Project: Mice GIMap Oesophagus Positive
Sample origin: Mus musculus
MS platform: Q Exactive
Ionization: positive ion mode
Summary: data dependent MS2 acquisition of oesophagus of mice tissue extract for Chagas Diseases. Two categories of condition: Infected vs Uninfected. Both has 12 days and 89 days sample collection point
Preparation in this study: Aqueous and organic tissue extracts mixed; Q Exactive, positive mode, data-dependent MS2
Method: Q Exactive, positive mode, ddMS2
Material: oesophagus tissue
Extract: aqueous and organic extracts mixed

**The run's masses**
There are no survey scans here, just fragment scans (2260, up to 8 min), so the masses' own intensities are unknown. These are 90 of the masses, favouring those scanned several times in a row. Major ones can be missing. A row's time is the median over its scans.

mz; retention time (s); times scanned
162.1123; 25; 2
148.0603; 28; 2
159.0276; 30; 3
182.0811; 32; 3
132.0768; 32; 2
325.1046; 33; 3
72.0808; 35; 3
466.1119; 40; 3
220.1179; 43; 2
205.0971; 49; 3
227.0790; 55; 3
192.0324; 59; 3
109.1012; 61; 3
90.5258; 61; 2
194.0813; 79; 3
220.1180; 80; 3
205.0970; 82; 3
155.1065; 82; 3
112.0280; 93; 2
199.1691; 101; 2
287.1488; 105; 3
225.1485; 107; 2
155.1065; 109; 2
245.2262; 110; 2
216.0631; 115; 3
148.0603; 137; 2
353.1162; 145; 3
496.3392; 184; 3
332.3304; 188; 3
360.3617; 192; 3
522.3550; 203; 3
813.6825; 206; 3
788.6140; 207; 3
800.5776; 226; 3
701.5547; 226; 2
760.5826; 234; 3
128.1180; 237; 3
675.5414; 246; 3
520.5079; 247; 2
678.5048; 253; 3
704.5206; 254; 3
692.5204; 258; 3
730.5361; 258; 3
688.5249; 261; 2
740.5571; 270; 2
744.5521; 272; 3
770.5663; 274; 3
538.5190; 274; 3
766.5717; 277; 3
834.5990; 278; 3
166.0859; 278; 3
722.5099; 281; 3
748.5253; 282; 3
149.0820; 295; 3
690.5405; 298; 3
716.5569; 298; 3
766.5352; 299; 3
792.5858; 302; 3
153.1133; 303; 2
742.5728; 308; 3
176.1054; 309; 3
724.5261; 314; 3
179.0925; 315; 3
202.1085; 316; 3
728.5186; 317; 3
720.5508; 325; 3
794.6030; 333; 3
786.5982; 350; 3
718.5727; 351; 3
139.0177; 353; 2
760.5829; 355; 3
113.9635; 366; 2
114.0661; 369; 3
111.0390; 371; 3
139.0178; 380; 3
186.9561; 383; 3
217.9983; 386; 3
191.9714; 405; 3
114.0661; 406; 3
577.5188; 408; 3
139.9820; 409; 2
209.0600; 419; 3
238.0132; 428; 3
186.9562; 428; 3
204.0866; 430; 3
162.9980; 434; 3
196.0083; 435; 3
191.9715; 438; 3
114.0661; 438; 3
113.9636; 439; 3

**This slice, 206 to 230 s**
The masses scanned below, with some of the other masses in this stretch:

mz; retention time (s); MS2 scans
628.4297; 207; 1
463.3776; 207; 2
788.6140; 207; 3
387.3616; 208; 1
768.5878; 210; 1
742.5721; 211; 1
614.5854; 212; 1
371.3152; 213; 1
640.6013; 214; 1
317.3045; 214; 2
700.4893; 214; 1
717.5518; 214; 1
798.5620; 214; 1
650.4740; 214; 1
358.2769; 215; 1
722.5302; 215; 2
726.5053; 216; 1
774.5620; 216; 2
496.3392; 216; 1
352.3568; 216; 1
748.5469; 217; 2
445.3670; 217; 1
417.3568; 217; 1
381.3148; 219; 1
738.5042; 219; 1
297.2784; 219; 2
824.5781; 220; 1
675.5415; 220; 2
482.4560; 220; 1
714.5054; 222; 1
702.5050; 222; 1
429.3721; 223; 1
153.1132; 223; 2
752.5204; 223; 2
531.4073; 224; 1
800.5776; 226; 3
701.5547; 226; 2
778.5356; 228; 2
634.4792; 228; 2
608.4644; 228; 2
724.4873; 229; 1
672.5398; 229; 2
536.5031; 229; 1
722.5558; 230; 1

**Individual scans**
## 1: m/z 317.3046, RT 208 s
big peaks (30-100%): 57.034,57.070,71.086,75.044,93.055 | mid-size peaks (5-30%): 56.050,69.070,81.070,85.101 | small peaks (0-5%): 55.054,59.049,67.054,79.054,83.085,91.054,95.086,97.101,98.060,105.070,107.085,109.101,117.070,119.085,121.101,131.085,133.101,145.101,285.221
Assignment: Level 3: C19H40O3 | [M+H]+ | MG O-16:0 or isomer.
Peak assignments:
97.101 C7H13+
93.055 C3H9O3+
85.101 C6H13+
75.044 C3H7O2+
71.086 C5H11+
69.070 C5H9+
57.070 C4H9+
57.034 C3H5O+

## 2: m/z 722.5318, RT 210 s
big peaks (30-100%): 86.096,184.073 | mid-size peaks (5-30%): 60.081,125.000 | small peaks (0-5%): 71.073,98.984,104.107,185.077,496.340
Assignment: A weak lead: PC 30:0;O, C38H76NO9P, [M+H]+.
Peak assignments:
184.073 C5H15NO4P+
125.000 C2H6O4P+
86.096 C5H12N+
60.081 C3H10N+

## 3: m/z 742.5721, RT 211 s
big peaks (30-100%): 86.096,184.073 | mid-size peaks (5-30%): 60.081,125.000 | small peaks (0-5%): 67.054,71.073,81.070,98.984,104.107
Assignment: Level 3: PC O-34:3 | C42H80NO7P | [M+H]+.
Peak assignments:
184.073 C5H15NO4P+
125.000 C2H6O4P+
86.096 C5H12N+
60.081 C3H10N+

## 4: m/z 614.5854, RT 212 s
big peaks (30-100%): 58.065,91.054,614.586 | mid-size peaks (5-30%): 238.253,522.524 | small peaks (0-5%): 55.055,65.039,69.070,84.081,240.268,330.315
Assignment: Ion formula probably C41H76NO2+.
Peak assignments:
614.586 C41H76NO2+ (precursor)
522.524 C34H68NO2+ (loss of C7H8)
238.253 C16H32N+
91.054 C7H7+
65.039 C5H5+
58.065 C3H8N+

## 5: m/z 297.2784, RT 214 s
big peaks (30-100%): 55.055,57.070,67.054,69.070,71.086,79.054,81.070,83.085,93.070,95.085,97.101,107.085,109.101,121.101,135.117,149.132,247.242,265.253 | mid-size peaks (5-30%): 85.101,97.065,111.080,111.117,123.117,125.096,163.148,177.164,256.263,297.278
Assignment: A weak lead: FA 18:1 methyl ester, C19H36O2, [M+H]+.
Peak assignments:
297.278 C19H37O2+ (precursor)
265.253 C18H33O+ (loss of CH4O)
247.242 C18H31+
163.148 C12H19+
149.132 C11H17+
135.117 C10H15+
125.096 C8H13O+ (loss of C11H24O)
123.117 C9H15+ (loss of C10H22O2)
121.101 C9H13+
111.117 C8H15+ (loss of C11H22O2)
111.080 C7H11O+ (loss of C12H26O)
109.101 C8H13+ (loss of C11H24O2)
107.085 C8H11+
97.101 C7H13+
97.065 C6H9O+
95.085 C7H11+
93.070 C7H9+
85.101 C6H13+
83.085 C6H11+
81.070 C6H9+
79.054 C6H7+
71.086 C5H11+
69.070 C5H9+
67.054 C5H7+
57.070 C4H9+
55.055 C4H7+

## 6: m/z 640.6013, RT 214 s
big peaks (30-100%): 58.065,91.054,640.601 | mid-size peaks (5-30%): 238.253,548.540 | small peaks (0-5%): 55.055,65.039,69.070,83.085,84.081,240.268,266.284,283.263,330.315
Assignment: Ion formula probably C43H78NO2+.
Peak assignments:
640.601 C43H78NO2+ (precursor)
548.540 C36H70NO2+ (loss of C7H8)
238.253 C16H32N+
91.054 C7H7+
65.039 C5H5+
58.065 C3H8N+

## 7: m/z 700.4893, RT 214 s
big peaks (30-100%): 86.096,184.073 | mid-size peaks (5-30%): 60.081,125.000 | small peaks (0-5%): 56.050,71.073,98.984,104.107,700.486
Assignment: [M+H]+ of PC 30:3, C38H70NO8P (rule-based lipid annotation).
Peak assignments:
700.486 C38H71NO8P+ (precursor)
184.073 C5H15NO4P+
125.000 C2H6O4P+
86.096 C5H12N+
60.081 C3H10N+

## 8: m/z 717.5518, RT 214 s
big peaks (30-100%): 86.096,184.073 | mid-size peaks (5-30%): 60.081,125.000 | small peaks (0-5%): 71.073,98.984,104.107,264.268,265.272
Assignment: C39H78N2O7P+; most likely C39H77N2O7P as [M+H]+. No structure assigned.
Peak assignments:
184.073 C5H15NO4P+
125.000 C2H6O4P+
86.096 C5H12N+
60.081 C3H10N+

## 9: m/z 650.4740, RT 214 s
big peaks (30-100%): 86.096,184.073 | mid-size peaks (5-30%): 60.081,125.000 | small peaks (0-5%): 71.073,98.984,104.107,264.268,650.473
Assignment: PC 26:0, C34H68NO8P, [M+H]+; phosphatidylcholine by its class-specific fragments.
Peak assignments:
650.473 C34H69NO8P+ (precursor)
184.073 C5H15NO4P+
125.000 C2H6O4P+
86.096 C5H12N+
60.081 C3H10N+

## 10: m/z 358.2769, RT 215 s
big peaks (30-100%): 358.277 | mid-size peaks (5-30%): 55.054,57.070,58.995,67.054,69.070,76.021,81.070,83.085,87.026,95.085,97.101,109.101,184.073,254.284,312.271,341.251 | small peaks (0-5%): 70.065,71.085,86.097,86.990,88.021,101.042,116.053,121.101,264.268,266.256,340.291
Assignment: Level 4: C20H39NO2S | [M+H]+.
Peak assignments:
358.277 C20H40NO2S+ (precursor)
341.251 C20H37O2S+ (loss of NH3)
312.271 C19H38NS+ (loss of CH2O2)
264.268 C18H34N+ (loss of C2H6O2S)
254.284 C17H36N+ (loss of C3H4O2S)
121.101 C9H13+
116.053 C5H10NS+
109.101 C8H13+
101.042 C5H9S+
97.101 C7H13+
95.085 C7H11+
88.021 C3H6NS+
87.026 C4H7S+
86.990 C3H3OS+
86.097 C5H12N+
83.085 C6H11+
81.070 C6H9+
76.021 C2H6NS+
71.085 C5H11+
70.065 C4H8N+
69.070 C5H9+
67.054 C5H7+
58.995 C2H3S+
57.070 C4H9+
55.054 C4H7+

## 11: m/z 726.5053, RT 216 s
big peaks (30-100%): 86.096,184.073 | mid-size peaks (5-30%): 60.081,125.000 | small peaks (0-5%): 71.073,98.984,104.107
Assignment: PC 32:4, C40H72NO8P, [M+H]+; phosphatidylcholine by its class-specific fragments.
Peak assignments:
184.073 C5H15NO4P+
125.000 C2H6O4P+
98.984 H4O4P+
86.096 C5H12N+
60.081 C3H10N+

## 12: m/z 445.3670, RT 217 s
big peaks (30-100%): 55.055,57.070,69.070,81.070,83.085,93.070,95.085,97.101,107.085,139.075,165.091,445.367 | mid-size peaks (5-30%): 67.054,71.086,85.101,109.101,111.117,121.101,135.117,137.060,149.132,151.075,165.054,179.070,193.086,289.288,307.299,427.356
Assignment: The ion is C29H49O3+.
Peak assignments:
445.367 C29H49O3+ (precursor)
427.356 C29H47O2+ (loss of H2O)
307.299 C21H39O+ (loss of C8H10O2)
289.288 C21H37+ (loss of C8H12O3)
193.086 C11H13O3+
179.070 C10H11O3+
165.091 C10H13O2+
165.054 C9H9O3+
151.075 C9H11O2+
149.132 C11H17+
139.075 C8H11O2+
137.060 C8H9O2+
135.117 C10H15+
121.101 C9H13+
111.117 C8H15+
109.101 C8H13+
107.085 C8H11+
97.101 C7H13+
95.085 C7H11+
93.070 C7H9+
85.101 C6H13+
83.085 C6H11+
81.070 C6H9+
71.086 C5H11+
69.070 C5H9+
67.054 C5H7+
57.070 C4H9+
55.055 C4H7+

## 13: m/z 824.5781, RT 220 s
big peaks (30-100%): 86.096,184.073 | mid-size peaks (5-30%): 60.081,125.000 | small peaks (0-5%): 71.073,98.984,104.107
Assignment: Lipid PC 38:5;O (C46H82NO9P, [M+H]+); chains and positions are not fixed.
Peak assignments:
184.073 C5H15NO4P+
125.000 C2H6O4P+
98.984 H4O4P+
86.096 C5H12N+
60.081 C3H10N+

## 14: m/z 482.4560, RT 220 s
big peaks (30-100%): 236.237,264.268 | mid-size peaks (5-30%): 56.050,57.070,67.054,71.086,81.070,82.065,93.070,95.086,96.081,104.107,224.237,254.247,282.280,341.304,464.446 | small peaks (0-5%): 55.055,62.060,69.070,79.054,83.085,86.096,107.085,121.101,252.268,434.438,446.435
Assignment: Cer 30:1;O2, C30H59NO3, [M+H]+; ceramide by its class-specific fragments. Only the total of carbons and double bonds is known.
Peak assignments:
464.446 C30H58NO2+ (loss of H2O)
341.304 C21H41O3+ (loss of C9H19N)
282.280 C18H36NO+
264.268 C18H34N+
254.247 C16H32NO+
252.268 C17H34N+
236.237 C16H30N+
224.237 C15H30N+
96.081 C6H10N+
95.086 C7H11+
93.070 C7H9+
82.065 C5H8N+
81.070 C6H9+
79.054 C6H7+
71.086 C5H11+
69.070 C5H9+
67.054 C5H7+
62.060 C2H8NO+
57.070 C4H9+
56.050 C3H6N+
55.055 C4H7+

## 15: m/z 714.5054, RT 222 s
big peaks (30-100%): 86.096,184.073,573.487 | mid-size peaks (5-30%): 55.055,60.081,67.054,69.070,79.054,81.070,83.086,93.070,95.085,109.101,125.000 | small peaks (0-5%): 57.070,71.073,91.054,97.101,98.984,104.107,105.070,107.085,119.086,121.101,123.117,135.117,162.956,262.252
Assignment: The ion is C39H73NO8P+.
Peak assignments:
573.487 C37H65O4+ (loss of C2H8NO4P)
184.073 C5H15NO4P+
125.000 C2H6O4P+
121.101 C9H13+
109.101 C8H13+
107.085 C8H11+
95.085 C7H11+
93.070 C7H9+
86.096 C5H12N+
83.086 C6H11+
81.070 C6H9+
79.054 C6H7+
69.070 C5H9+
67.054 C5H7+
60.081 C3H10N+
55.055 C4H7+

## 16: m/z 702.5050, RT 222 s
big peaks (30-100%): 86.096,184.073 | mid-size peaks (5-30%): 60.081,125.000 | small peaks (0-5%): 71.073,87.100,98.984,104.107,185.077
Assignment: Level 3: PC 30:2 | C38H72NO8P | [M+H]+.
Peak assignments:
184.073 C5H15NO4P+
125.000 C2H6O4P+
86.096 C5H12N+
60.081 C3H10N+

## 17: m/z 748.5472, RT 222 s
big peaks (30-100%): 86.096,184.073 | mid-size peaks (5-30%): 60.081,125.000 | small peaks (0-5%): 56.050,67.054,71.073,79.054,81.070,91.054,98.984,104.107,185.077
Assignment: Likely the lipid PC 32:1;O (C40H78NO9P, [M+H]+).
Peak assignments:
184.073 C5H15NO4P+
125.000 C2H6O4P+
86.096 C5H12N+
60.081 C3H10N+

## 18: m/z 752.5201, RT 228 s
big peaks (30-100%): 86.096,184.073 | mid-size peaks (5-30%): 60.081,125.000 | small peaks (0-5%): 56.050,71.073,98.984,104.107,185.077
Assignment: Fragments are those of a phosphatidylcholine. Mass fits PC 34:5, C42H74NO8P, as [M+H]+.
Peak assignments:
184.073 C5H15NO4P+
125.000 C2H6O4P+
98.984 H4O4P+
86.096 C5H12N+
60.081 C3H10N+

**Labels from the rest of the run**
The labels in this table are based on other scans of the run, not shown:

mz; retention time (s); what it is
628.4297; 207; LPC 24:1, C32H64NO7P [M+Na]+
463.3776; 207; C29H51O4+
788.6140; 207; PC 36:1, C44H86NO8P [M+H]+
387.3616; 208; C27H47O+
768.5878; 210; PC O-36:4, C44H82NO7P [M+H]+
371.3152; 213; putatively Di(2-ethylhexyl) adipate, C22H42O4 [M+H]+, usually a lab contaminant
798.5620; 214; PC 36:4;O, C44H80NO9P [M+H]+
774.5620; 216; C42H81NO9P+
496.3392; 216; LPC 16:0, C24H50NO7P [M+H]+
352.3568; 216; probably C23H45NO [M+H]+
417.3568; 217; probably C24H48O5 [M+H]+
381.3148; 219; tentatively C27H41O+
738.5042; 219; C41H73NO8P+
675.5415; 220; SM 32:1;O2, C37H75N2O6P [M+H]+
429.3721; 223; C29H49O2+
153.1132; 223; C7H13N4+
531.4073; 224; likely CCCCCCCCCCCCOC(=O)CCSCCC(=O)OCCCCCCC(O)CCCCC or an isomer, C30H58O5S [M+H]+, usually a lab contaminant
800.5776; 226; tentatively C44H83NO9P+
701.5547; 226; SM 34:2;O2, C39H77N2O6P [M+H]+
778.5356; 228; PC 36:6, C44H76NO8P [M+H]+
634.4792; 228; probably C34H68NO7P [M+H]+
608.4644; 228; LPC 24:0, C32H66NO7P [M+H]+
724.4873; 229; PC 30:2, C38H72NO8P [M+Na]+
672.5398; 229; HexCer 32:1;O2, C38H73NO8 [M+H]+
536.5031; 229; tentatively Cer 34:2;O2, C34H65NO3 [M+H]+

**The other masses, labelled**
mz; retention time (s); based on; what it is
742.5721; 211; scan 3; PC O-34:3, C42H80NO7P [M+H]+
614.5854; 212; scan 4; tentatively C41H76NO2+
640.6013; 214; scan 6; tentatively C43H78NO2+
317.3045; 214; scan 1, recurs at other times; tentatively MG O-16:0 or an isomer, C19H40O3 [M+H]+ (perhaps background, or a peak's tail)
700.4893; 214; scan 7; PC 30:3, C38H70NO8P [M+H]+
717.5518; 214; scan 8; probably C39H77N2O7P [M+H]+
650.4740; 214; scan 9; PC 26:0, C34H68NO8P [M+H]+
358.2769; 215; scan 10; probably C20H39NO2S [M+H]+
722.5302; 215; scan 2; tentatively PC 30:0;O, C38H76NO9P [M+H]+
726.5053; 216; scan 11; PC 32:4, C40H72NO8P [M+H]+
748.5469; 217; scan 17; likely PC 32:1;O, C40H78NO9P [M+H]+
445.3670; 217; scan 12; C29H49O3+
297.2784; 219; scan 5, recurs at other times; tentatively FA 18:1 methyl ester, C19H36O2 [M+H]+ (perhaps background, or a peak's tail)
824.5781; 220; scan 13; PC 38:5;O, C46H82NO9P [M+H]+
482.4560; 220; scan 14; Cer 30:1;O2, C30H59NO3 [M+H]+
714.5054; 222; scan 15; C39H73NO8P+
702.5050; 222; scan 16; PC 30:2, C38H72NO8P [M+H]+
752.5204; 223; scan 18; PC 34:5, C42H74NO8P [M+H]+
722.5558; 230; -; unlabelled